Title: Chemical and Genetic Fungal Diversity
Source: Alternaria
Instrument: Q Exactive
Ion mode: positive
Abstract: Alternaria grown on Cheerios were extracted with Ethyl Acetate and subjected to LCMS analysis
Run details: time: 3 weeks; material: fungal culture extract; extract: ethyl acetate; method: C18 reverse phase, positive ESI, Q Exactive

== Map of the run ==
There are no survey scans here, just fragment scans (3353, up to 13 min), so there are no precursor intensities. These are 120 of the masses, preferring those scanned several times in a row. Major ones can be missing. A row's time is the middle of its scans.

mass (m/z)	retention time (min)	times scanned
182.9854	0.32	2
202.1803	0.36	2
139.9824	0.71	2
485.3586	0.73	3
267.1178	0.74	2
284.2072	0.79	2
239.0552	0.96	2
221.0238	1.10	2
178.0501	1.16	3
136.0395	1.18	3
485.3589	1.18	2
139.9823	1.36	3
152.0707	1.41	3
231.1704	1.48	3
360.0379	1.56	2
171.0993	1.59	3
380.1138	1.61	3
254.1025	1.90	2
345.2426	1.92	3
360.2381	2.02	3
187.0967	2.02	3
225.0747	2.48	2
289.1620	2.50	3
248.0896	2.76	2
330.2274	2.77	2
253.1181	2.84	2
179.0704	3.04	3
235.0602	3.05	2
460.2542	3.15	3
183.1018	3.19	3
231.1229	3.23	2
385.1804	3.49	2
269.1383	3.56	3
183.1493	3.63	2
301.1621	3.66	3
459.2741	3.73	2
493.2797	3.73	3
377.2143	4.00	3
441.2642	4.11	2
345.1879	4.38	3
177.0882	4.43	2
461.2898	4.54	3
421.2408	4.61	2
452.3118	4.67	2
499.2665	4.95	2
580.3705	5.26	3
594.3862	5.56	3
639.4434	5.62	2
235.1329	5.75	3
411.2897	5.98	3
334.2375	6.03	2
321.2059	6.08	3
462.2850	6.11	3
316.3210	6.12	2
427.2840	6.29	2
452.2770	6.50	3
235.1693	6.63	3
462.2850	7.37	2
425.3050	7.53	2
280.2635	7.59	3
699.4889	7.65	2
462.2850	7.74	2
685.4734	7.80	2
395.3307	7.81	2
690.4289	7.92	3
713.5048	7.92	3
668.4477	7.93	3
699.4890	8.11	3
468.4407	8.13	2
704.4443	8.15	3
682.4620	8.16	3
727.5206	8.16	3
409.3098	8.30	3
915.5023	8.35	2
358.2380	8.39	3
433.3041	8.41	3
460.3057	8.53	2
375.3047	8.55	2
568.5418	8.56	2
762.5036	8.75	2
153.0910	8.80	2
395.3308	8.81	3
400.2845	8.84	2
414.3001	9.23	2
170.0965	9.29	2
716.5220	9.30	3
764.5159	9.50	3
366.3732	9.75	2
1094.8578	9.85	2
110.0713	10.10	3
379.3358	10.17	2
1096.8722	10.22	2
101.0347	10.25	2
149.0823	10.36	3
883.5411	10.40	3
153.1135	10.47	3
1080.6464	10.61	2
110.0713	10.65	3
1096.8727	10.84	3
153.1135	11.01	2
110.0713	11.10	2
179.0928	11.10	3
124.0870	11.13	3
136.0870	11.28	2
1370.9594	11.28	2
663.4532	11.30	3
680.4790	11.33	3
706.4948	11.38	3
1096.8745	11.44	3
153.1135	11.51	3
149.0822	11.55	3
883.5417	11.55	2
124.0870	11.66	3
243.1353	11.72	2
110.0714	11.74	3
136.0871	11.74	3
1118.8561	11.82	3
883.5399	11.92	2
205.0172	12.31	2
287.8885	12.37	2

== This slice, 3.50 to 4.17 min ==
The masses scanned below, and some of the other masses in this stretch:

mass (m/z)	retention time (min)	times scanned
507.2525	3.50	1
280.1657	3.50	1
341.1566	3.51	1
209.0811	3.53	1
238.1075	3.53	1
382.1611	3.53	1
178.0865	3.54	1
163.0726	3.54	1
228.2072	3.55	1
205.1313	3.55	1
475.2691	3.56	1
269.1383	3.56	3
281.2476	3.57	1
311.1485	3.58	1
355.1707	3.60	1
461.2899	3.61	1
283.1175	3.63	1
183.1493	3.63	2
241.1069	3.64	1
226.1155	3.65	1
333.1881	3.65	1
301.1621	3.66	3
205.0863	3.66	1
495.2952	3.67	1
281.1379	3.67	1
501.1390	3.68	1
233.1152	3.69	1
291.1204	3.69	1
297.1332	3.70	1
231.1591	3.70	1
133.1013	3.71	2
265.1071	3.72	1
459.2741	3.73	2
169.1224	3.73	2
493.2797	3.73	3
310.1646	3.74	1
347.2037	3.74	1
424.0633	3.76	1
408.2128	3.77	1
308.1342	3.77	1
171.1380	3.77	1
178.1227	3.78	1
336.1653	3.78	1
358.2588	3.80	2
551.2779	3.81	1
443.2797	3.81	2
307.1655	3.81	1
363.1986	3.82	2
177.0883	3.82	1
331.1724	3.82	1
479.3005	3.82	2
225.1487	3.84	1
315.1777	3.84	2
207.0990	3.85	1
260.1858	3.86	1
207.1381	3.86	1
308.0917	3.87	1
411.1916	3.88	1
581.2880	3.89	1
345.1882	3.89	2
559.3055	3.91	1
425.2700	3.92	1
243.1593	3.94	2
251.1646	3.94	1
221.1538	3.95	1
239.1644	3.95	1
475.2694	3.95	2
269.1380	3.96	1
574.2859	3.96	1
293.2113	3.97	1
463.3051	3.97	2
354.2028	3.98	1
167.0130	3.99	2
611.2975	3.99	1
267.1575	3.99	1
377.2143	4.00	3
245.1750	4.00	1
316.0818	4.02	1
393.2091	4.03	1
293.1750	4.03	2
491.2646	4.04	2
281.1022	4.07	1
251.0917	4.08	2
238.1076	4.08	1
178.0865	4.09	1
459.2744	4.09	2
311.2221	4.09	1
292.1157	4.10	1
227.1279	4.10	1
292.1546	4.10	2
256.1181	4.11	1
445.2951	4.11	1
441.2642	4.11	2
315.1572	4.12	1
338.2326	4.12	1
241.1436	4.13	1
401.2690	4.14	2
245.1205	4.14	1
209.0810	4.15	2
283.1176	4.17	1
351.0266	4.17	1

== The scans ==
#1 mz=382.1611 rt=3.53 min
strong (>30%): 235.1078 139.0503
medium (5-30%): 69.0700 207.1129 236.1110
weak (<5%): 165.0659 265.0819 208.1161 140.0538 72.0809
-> Best ion formula, uncertain: C17H24N3O7+. (p = 0.69).
Peak formulas, by exact mass: 235.1078 = C12H15N2O3+; 207.1129 = C11H15N2O2+; 165.0659 = C8H9N2O2+; 139.0503 = C6H7N2O2+; 69.0700 = C5H9+

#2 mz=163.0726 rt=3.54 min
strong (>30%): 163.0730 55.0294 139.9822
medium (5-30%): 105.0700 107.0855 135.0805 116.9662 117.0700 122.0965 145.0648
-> Small ions: 107.0855 C8H11+, 55.0294 C2H3N2+. No confident formula. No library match.

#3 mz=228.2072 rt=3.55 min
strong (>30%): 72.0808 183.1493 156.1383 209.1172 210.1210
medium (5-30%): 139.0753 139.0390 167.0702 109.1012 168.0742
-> Composition C12H26N3O+; not identified further. A better scan would help confirm this. (p = 0.94).
Peak formulas, by exact mass: 183.1493 = C10H19N2O+; 156.1383 = C9H18NO+; 109.1012 = C8H13+; 72.0808 = C4H10N+

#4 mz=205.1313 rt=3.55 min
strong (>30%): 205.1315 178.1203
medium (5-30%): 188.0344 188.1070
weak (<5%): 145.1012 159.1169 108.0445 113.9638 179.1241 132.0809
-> Best ion formula, uncertain: C10H18N2NaO+. A better scan would help confirm this. (p = 0.81).
Peak formulas, by exact mass: 205.1315 = C10H18N2NaO+ (precursor); 178.1203 = C9H17NNaO+; 132.0809 = C9H10N+; 108.0445 = C6H6NO+

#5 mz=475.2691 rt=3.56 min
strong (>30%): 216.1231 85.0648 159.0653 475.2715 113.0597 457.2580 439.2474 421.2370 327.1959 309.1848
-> Best ion formula, uncertain: C27H39O7+. (p = 0.61).
Peak formulas, by exact mass: 475.2715 = C27H39O7+ (precursor); 457.2580 = C27H37O6+; 439.2474 = C27H35O5+; 421.2370 = C27H33O4+; 327.1959 = C21H27O3+; 309.1848 = C21H25O2+; 159.0653 = C7H11O4+; 113.0597 = C6H9O2+; 85.0648 = C5H9O+

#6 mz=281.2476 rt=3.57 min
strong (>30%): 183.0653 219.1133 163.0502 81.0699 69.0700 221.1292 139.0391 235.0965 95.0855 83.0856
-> Composition C18H33O2+; not identified further.

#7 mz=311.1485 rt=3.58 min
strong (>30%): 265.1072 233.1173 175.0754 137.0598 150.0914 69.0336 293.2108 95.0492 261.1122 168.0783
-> Best ion formula, uncertain: C16H23O6+. (p = 0.83).
Peak formulas, by exact mass: 265.1072 = C14H17O5+; 261.1122 = C15H17O4+; 233.1173 = C14H17O3+; 175.0754 = C11H11O2+; 168.0783 = C9H12O3+•; 137.0598 = C8H9O2+; 95.0492 = C6H7O+; 69.0336 = C4H5O+

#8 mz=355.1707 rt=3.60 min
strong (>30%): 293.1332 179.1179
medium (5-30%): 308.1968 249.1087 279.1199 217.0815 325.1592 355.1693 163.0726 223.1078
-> Best ion formula, uncertain: C12H24N6NaO5+. (p = 0.58).
Chance of each structure for C12H24N6O5 [M+Na]+: COCN(COC)c1nc(NCO)nc(N(COC)COC)n1 0.18; COCNc1nc(N(CO)COC)nc(N(COC)COC)n1 0.17; not listed 0.65
Peak formulas, by exact mass: 355.1693 = C12H24N6NaO5+ (precursor); 325.1592 = C11H22N6NaO4+; 293.1332 = C10H18N6NaO3+; 217.0815 = C8H13N2O5+; 179.1179 = C10H15N2O+

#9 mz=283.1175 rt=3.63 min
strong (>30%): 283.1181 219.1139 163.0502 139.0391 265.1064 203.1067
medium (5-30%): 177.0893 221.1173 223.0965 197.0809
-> Precursor loses H2O to 265.1064, C2H4O2 to 223.0965. Small ions: 139.0391 C7H7O3+. No confident formula. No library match.

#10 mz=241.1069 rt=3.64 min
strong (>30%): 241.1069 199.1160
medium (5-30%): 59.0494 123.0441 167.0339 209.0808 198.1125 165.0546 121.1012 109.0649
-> Best ion formula, uncertain: C12H17O5+. (p = 0.59).
Peak formulas, by exact mass: 241.1069 = C12H17O5+ (precursor); 209.0808 = C11H13O4+; 167.0339 = C8H7O4+; 165.0546 = C9H9O3+; 123.0441 = C7H7O2+; 121.1012 = C9H13+; 109.0649 = C7H9O+; 59.0494 = C3H7O+

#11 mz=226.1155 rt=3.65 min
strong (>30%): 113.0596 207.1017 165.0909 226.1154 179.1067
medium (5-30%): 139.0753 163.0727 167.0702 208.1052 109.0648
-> Ion C12H17O4+, likely [M+H]+ of C12H16O4; structure open. The selected precursor is its M+1 isotope peak. (p = 0.90)

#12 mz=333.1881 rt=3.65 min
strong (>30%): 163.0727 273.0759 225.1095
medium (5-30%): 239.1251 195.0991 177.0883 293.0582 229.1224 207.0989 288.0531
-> [M+H]+ of C12H24N6O5; a weak lead is COCNc1nc(N(CO)COC)nc(N(COC)COC)n1 or something close to it. (p = 0.51).
Chance of each structure for C12H24N6O5 [M+H]+: COCNc1nc(N(CO)COC)nc(N(COC)COC)n1 0.20; COCN(COC)c1nc(NCO)nc(N(COC)COC)n1 0.13; COCN(C)c1nc(N(CO)COC)nc(N(CO)COC)n1 0.05; not listed 0.62
Peak formulas, by exact mass: 239.1251 = C9H15N6O2+; 177.0883 = C7H9N6+; 163.0727 = C6H7N6+

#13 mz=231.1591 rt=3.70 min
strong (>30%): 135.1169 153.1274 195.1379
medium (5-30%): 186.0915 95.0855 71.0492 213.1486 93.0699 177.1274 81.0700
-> Ion C12H23O4+, likely [M+H]+ of C12H22O4; structure open. (p = 0.97).
Peak formulas, by exact mass: 213.1486 = C12H21O3+; 195.1379 = C12H19O2+; 177.1274 = C12H17O+; 153.1274 = C10H17O+; 135.1169 = C10H15+; 95.0855 = C7H11+; 93.0699 = C7H9+; 81.0700 = C6H9+; 71.0492 = C4H7O+

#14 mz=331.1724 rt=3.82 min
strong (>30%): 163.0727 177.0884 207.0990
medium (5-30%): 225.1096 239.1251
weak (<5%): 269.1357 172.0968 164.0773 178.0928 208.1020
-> Best ion formula, uncertain: C12H23N6O5+. (p = 0.78).
Chance of each structure: COCN(COC)c1nc(NC=O)nc(N(COC)COC)n1 as [M+H]+ 0.08; COCN(CO)c1nc(N(CO)COC)nc(N(CO)COC)n1 as [M+H-H2O]+ 0.06; COCN(CO)c1nc(N(CO)CO)nc(N(COC)COC)n1 as [M+H-H2O]+ 0.03; not listed 0.83
Peak formulas, by exact mass: 269.1357 = C10H17N6O3+; 239.1251 = C9H15N6O2+; 225.1096 = C8H13N6O2+; 177.0884 = C7H9N6+; 163.0727 = C6H7N6+

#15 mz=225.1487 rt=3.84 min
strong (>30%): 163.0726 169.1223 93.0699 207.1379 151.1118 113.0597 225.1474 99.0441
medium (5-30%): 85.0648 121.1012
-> Composition C13H21O3+; not identified further. (p = 1.00).
Peak formulas, by exact mass: 225.1474 = C13H21O3+ (precursor); 207.1379 = C13H19O2+; 169.1223 = C10H17O2+; 151.1118 = C10H15O+; 121.1012 = C9H13+; 113.0597 = C6H9O2+; 99.0441 = C5H7O2+; 93.0699 = C7H9+; 85.0648 = C5H9O+

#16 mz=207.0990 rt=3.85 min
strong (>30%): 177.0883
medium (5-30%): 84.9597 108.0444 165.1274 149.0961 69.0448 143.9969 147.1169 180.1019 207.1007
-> Best ion formula, uncertain: C10H16NaO3+. A better scan would help confirm this. (p = 0.79).
Peak formulas, by exact mass: 207.1007 = C10H16NaO3+ (precursor); 177.0883 = C9H14NaO2+; 149.0961 = C10H13O+

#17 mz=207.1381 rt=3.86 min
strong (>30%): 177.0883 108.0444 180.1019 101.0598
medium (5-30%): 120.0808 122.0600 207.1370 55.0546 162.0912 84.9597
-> Small ions: 101.0598 C5H9O2+, 55.0546 C4H7+. No confident formula. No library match.

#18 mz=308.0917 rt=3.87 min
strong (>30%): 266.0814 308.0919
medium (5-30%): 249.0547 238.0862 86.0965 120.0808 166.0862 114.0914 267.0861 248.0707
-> Ion C18H14NO4+, likely [M+H]+ of C18H13NO4; structure open. (p = 0.82).
Peak formulas, by exact mass: 308.0919 = C18H14NO4+ (precursor); 266.0814 = C16H12NO3+; 249.0547 = C16H9O3+; 248.0707 = C16H10NO2+; 238.0862 = C15H12NO2+

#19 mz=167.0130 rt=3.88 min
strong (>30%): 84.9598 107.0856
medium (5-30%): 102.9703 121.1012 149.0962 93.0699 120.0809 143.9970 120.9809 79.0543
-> Reads as inorganic or metal-containing ion. A better scan would help confirm this. (p = 0.78)

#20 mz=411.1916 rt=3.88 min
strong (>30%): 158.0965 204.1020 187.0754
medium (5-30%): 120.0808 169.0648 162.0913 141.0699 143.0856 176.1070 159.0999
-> Ion C23H27N2O5+, likely [M+H]+ of C23H26N2O5; structure open. (p = 0.97).
Peak formulas, by exact mass: 204.1020 = C12H14NO2+; 187.0754 = C12H11O2+; 176.1070 = C11H14NO+; 169.0648 = C12H9O+; 162.0913 = C10H12NO+; 158.0965 = C11H12N+; 143.0856 = C11H11+; 141.0699 = C11H9+; 120.0808 = C8H10N+

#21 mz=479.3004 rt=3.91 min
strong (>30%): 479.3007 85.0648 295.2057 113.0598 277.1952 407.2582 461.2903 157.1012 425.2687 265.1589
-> Ion C27H43O7+, likely [M+H]+ of C27H42O7; structure open. (p = 0.86).
Peak formulas, by exact mass: 479.3007 = C27H43O7+ (precursor); 461.2903 = C27H41O6+; 425.2687 = C27H37O4+; 407.2582 = C27H35O3+; 157.1012 = C12H13+; 113.0598 = C6H9O2+; 85.0648 = C5H9O+

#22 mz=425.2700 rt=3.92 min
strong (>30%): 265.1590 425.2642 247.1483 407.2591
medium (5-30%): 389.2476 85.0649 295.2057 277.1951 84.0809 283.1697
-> Precursor loses H2O to 407.2591. Small ions: 85.0649 C5H9O+, 84.0809 C5H10N+. No confident formula. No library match.

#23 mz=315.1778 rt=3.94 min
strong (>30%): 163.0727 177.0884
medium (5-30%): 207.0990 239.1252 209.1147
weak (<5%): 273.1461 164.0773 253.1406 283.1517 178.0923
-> Best ion formula, uncertain: C12H23N6O4+. Another ion of the same compound would help confirm this. (p = 0.77).
Peak formulas, by exact mass: 239.1252 = C9H15N6O2+; 209.1147 = C8H13N6O+; 163.0727 = C6H7N6+

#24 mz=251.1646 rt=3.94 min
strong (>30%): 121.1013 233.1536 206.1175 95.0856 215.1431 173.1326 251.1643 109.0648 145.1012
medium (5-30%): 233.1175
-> Ion C15H23O3+, likely [M+H]+ of C15H22O3; structure open. (p = 0.77).
Peak formulas, by exact mass: 251.1643 = C15H23O3+ (precursor); 233.1536 = C15H21O2+; 215.1431 = C15H19O+; 173.1326 = C13H17+; 145.1012 = C11H13+; 121.1013 = C9H13+; 109.0648 = C7H9O+; 95.0856 = C7H11+

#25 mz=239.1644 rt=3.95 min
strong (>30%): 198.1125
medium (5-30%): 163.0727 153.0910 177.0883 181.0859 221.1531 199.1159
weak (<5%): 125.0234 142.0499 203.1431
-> Best ion formula, uncertain: C14H23O3+. Much of the strong signal is not assigned to this ion.

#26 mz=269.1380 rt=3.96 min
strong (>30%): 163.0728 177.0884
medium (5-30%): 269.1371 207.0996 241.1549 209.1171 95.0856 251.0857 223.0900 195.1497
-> Composition C14H21O5+; not identified further. A better scan would help confirm this. Much of the strong signal is not assigned to this ion.

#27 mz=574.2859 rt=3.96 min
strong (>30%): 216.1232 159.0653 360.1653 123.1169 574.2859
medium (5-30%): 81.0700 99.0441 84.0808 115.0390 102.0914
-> Best ion formula, uncertain: C27H44NO12+. (p = 0.78).
Peak formulas, by exact mass: 574.2859 = C27H44NO12+ (precursor); 360.1653 = C16H26NO8+; 216.1232 = C10H18NO4+; 159.0653 = C7H11O4+; 123.1169 = C9H15+; 115.0390 = C5H7O3+; 102.0914 = C5H12NO+; 99.0441 = C5H7O2+; 84.0808 = C5H10N+; 81.0700 = C6H9+

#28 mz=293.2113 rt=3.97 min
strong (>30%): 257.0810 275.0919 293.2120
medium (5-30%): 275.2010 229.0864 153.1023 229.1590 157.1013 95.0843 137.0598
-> Composition C18H29O3+; not identified further. Much of the strong signal is not assigned to this ion.

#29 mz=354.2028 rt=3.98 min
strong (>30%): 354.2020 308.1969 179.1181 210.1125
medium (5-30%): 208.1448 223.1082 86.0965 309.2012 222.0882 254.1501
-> Precursor loses CH2O2 to 308.1969, C6H10O4 to 208.1448. Ranked ion formulas (unconfirmed): C17H28N3O5+, score 0.83. Top candidate: [M+H]+ of C17H27N3O5. Assuming C17H28N3O5+: fragments: 308.1969 C16H26N3O3+, 254.1501 C12H20N3O3+, 223.1082 C11H15N2O3+, 222.0882 C10H12N3O3+, 210.1125 C11H16NO3+, 208.1448 C11H18N3O+, 179.1181 C10H15N2O+, 86.0965 C5H12N+. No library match.

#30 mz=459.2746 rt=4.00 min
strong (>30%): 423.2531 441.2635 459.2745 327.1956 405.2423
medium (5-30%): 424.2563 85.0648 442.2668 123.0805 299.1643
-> Composition C27H39O6+; not identified further. (p = 0.99). Class: Steroids and steroid derivatives.
Peak formulas, by exact mass: 459.2745 = C27H39O6+ (precursor); 441.2635 = C27H37O5+; 423.2531 = C27H35O4+; 405.2423 = C27H33O3+; 327.1956 = C21H27O3+; 299.1643 = C19H23O3+; 123.0805 = C8H11O+; 85.0648 = C5H9O+

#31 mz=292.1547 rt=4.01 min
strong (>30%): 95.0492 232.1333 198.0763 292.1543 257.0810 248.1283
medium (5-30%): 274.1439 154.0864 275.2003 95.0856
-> Ion C16H22NO4+, likely [M+H]+ of C16H21NO4; structure open. (p = 0.74).
Peak formulas, by exact mass: 292.1543 = C16H22NO4+ (precursor); 274.1439 = C16H20NO3+; 248.1283 = C14H18NO3+; 232.1333 = C14H18NO2+; 198.0763 = C9H12NO4+; 154.0864 = C8H12NO2+; 95.0856 = C7H11+; 95.0492 = C6H7O+

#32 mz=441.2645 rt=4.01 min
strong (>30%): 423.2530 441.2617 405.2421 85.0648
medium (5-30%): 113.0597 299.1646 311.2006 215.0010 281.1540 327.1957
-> Composition C27H37O5+; not identified further. (p = 1.00).
Peak formulas, by exact mass: 441.2617 = C27H37O5+ (precursor); 423.2530 = C27H35O4+; 405.2421 = C27H33O3+; 327.1957 = C21H27O3+; 311.2006 = C21H27O2+; 299.1646 = C19H23O3+; 281.1540 = C19H21O2+; 113.0597 = C6H9O2+; 85.0648 = C5H9O+

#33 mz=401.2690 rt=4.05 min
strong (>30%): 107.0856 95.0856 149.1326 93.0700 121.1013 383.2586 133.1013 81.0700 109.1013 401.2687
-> Composition C25H37O4+; not identified further. (p = 1.00).
Peak formulas, by exact mass: 401.2687 = C25H37O4+ (precursor); 383.2586 = C25H35O3+; 149.1326 = C11H17+; 133.1013 = C10H13+; 121.1013 = C9H13+; 109.1013 = C8H13+; 107.0856 = C8H11+; 95.0856 = C7H11+; 93.0700 = C7H9+; 81.0700 = C6H9+

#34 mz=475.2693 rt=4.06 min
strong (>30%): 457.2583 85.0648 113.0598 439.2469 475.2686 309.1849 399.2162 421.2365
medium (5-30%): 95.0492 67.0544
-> Best ion formula, uncertain: C27H39O7+. (p = 0.61).
Peak formulas, by exact mass: 475.2686 = C27H39O7+ (precursor); 457.2583 = C27H37O6+; 439.2469 = C27H35O5+; 421.2365 = C27H33O4+; 399.2162 = C24H31O5+; 309.1849 = C21H25O2+; 113.0598 = C6H9O2+; 95.0492 = C6H7O+; 85.0648 = C5H9O+; 67.0544 = C5H7+

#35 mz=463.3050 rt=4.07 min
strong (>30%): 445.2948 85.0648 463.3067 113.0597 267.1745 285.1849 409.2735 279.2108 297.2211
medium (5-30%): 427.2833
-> Composition C27H43O6+; not identified further. (p = 1.00). Class: Steroids and steroid derivatives.
Peak formulas, by exact mass: 463.3067 = C27H43O6+ (precursor); 445.2948 = C27H41O5+; 427.2833 = C27H39O4+; 409.2735 = C27H37O3+; 297.2211 = C21H29O+; 285.1849 = C19H25O2+; 113.0597 = C6H9O2+; 85.0648 = C5H9O+

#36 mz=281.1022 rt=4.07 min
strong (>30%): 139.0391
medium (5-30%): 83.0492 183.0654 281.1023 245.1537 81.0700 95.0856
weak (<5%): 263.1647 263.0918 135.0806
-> Ion C14H17O6+, likely [M+H]+ of C14H16O6; structure open. (p = 0.96).
Peak formulas, by exact mass: 281.1023 = C14H17O6+ (precursor); 263.0918 = C14H15O5+; 183.0654 = C9H11O4+; 139.0391 = C7H7O3+; 135.0806 = C9H11O+; 95.0856 = C7H11+; 83.0492 = C5H7O+; 81.0700 = C6H9+

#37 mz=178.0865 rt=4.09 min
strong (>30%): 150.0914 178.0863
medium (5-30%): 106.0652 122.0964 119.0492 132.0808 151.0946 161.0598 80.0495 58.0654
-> Composition C10H12NO2+; not identified further. Possibly formed in the source. (p = 1.00).
Peak formulas, by exact mass: 178.0863 = C10H12NO2+ (precursor); 161.0598 = C10H9O2+; 150.0914 = C9H12NO+; 132.0808 = C9H10N+; 122.0964 = C8H12N+; 119.0492 = C8H7O+; 106.0652 = C7H8N+; 80.0495 = C5H6N+; 58.0654 = C3H8N+

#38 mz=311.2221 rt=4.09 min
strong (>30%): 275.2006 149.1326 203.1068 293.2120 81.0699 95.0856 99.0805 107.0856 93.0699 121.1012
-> Composition C18H31O4+; not identified further. (p = 0.99).
Peak formulas, by exact mass: 293.2120 = C18H29O3+; 275.2006 = C18H27O2+; 149.1326 = C11H17+; 121.1012 = C9H13+; 107.0856 = C8H11+; 99.0805 = C6H11O+; 95.0856 = C7H11+; 93.0699 = C7H9+; 81.0699 = C6H9+

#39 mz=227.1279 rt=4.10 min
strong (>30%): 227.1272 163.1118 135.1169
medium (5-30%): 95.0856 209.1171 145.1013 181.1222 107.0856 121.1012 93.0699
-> Ion C12H19O4+, likely [M+H]+ of C12H18O4; structure open. (p = 0.88).
Peak formulas, by exact mass: 227.1272 = C12H19O4+ (precursor); 209.1171 = C12H17O3+; 181.1222 = C11H17O2+; 163.1118 = C11H15O+; 145.1013 = C11H13+; 135.1169 = C10H15+; 121.1012 = C9H13+; 107.0856 = C8H11+; 95.0856 = C7H11+; 93.0699 = C7H9+

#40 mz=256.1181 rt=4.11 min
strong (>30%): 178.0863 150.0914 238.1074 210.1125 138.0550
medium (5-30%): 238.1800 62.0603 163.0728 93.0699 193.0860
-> Ion C12H18NO5+, likely [M+H]+ of C12H17NO5; structure open. (p = 0.94).
Peak formulas, by exact mass: 238.1074 = C12H16NO4+; 210.1125 = C11H16NO3+; 193.0860 = C11H13O3+; 178.0863 = C10H12NO2+; 150.0914 = C9H12NO+; 138.0550 = C7H8NO2+; 93.0699 = C7H9+; 62.0603 = C2H8NO+

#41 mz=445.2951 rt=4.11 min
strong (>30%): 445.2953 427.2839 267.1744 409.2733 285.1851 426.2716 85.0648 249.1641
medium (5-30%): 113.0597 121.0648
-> Composition C27H41O5+; not identified further. (p = 1.00).
Peak formulas, by exact mass: 445.2953 = C27H41O5+ (precursor); 427.2839 = C27H39O4+; 409.2733 = C27H37O3+; 285.1851 = C19H25O2+; 267.1744 = C19H23O+; 121.0648 = C8H9O+; 113.0597 = C6H9O2+; 85.0648 = C5H9O+

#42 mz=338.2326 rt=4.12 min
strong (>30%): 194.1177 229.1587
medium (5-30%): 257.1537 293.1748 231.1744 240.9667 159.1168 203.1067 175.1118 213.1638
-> Composition C19H32NO4+; not identified further. (p = 0.90).
Peak formulas, by exact mass: 293.1748 = C17H25O4+; 257.1537 = C17H21O2+; 231.1744 = C16H23O+; 229.1587 = C16H21O+; 213.1638 = C16H21+; 194.1177 = C11H16NO2+; 175.1118 = C12H15O+; 159.1168 = C12H15+

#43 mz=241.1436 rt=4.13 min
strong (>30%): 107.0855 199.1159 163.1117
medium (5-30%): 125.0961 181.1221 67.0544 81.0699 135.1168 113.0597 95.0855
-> Composition C13H21O4+; not identified further. (p = 0.94).
Peak formulas, by exact mass: 181.1221 = C11H17O2+; 163.1117 = C11H15O+; 135.1168 = C10H15+; 125.0961 = C8H13O+; 113.0597 = C6H9O2+; 107.0855 = C8H11+; 95.0855 = C7H11+; 81.0699 = C6H9+; 67.0544 = C5H7+

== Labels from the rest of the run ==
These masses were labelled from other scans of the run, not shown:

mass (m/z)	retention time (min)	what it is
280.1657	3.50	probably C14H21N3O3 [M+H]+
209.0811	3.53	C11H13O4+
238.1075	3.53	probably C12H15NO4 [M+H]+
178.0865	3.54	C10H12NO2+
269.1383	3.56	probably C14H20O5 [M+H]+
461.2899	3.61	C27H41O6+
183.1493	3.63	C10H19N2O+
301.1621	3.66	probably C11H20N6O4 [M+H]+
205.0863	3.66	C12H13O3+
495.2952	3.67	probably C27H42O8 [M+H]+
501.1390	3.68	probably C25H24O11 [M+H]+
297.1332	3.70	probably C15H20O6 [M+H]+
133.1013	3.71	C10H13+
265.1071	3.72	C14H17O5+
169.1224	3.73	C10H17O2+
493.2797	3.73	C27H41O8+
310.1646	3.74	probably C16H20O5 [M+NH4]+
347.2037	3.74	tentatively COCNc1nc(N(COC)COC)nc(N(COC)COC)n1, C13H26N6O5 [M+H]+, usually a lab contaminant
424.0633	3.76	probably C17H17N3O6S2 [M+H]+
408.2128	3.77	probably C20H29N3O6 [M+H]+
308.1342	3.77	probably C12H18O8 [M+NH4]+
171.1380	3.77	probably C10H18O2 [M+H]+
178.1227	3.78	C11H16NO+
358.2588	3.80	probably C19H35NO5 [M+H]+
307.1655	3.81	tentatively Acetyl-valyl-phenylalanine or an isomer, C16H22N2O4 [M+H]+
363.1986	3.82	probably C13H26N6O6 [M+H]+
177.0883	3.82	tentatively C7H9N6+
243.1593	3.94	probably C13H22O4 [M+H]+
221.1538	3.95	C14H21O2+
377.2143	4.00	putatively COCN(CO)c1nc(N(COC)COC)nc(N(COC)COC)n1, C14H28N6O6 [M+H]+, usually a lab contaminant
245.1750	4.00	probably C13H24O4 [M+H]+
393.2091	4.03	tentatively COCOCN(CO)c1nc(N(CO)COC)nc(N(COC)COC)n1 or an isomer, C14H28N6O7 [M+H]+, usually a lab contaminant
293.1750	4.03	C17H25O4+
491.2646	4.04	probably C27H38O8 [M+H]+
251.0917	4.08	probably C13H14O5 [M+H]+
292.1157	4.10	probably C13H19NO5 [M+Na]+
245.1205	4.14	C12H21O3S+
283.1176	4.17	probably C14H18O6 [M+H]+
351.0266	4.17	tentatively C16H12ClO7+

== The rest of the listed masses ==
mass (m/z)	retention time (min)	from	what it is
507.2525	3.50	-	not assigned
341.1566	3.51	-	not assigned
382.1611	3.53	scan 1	tentatively C17H24N3O7+
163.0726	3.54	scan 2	not assigned
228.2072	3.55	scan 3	probably C12H26N3O+
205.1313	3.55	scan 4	tentatively C10H18N2NaO+
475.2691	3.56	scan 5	tentatively C27H39O7+
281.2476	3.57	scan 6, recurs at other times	probably C18H33O2+ (perhaps background, or a peak's tail)
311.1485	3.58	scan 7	tentatively C16H23O6+
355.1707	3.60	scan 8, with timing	probably [M+Na]+ of the molecule that gives 333.1881 (tentatively COCNc1nc(N(CO)COC)nc(N(COC)COC)n1 or an isomer), usually a lab contaminant
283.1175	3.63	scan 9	not assigned
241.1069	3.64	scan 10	tentatively C12H17O5+
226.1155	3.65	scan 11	perhaps an isotope peak of C12H17O4+
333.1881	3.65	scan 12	tentatively COCNc1nc(N(CO)COC)nc(N(COC)COC)n1 or an isomer, C12H24N6O5 [M+H]+, usually a lab contaminant
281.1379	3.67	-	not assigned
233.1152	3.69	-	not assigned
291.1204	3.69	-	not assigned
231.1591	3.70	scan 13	probably C12H22O4 [M+H]+
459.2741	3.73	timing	probably [M+H-2H2O]+ of the molecule that gives 495.2952 (C27H42O8)
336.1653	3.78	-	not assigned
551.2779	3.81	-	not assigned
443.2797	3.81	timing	probably [M+H-2H2O]+ of the molecule that gives 479.3005 (C27H42O7)
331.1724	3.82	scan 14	tentatively C12H23N6O5+
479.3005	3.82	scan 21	probably C27H42O7 [M+H]+
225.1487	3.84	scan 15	C13H21O3+
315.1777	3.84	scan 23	tentatively C12H23N6O4+
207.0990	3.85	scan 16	tentatively C10H16NaO3+
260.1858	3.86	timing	probably [M+NH4]+ of the molecule that gives 243.1593 (C13H22O4)
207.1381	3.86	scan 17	not assigned
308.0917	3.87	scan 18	probably C18H13NO4 [M+H]+
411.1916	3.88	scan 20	probably C23H26N2O5 [M+H]+
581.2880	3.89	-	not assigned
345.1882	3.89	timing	probably [M+H-H2O]+ of the molecule that gives 363.1986 (C13H26N6O6)
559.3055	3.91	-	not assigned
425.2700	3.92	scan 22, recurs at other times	not assigned (perhaps background, or a peak's tail)
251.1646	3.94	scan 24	probably C15H22O3 [M+H]+
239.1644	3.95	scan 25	tentatively C14H23O3+ (the spectrum may be mixed)
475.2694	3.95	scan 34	tentatively C27H39O7+
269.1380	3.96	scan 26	probably C14H21O5+ (the spectrum may be mixed)
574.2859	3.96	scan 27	tentatively C27H44NO12+
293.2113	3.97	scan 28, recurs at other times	probably C18H29O3+ (the spectrum may be mixed) (perhaps background, or a peak's tail)
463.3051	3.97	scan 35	C27H43O6+
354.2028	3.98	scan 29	not assigned
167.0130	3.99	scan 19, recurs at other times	probably an inorganic or metal-containing ion (perhaps background, or a peak's tail)
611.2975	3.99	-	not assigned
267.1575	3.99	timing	probably [M+Na]+ of the molecule that gives 245.1750 (C13H24O4)
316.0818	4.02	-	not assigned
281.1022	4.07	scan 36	probably C14H16O6 [M+H]+
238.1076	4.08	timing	probably [M+H-H2O]+ of the molecule that gives 256.1181 (C12H17NO5)
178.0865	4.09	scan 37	C10H12NO2+
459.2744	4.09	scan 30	C27H39O6+
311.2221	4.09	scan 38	C18H31O4+
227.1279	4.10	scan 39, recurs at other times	probably C12H18O4 [M+H]+ (perhaps background, or a peak's tail)
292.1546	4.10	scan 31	probably C16H21NO4 [M+H]+
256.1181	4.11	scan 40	probably C12H17NO5 [M+H]+
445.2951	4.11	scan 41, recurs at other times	C27H41O5+ (perhaps background, or a peak's tail)
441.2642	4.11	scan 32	C27H37O5+
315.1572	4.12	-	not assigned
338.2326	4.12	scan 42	C19H32NO4+
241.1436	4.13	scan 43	C13H21O4+
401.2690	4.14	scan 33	C25H37O4+
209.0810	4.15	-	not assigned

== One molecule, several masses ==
- At 3.65 min, 2 masses probably come from one molecule, tentatively COCNc1nc(N(CO)COC)nc(N(COC)COC)n1 or an isomer (C12H24N6O5), usually a lab contaminant: 333.1881 [M+H]+ and 355.1707 [M+Na]+.
- At 3.67 min, 2 masses probably come from one molecule, C27H42O8: 495.2952 [M+H]+ and 459.2741 [M+H-2H2O]+.
- At 3.82 min, 2 masses probably come from one molecule, C13H26N6O6: 363.1986 [M+H]+ and 345.1882 [M+H-H2O]+.
- At 3.82 min, 2 masses probably come from one molecule, C27H42O7: 479.3005 [M+H]+ and 443.2797 [M+H-2H2O]+.
- At 3.94 min, 2 masses probably come from one molecule, C13H22O4: 243.1593 [M+H]+ and 260.1858 [M+NH4]+.
- At 4.00 min, 2 masses probably come from one molecule, C13H24O4: 245.1750 [M+H]+ and 267.1575 [M+Na]+.
- At 4.11 min, 2 masses probably come from one molecule, C12H17NO5: 256.1181 [M+H]+ and 238.1076 [M+H-H2O]+.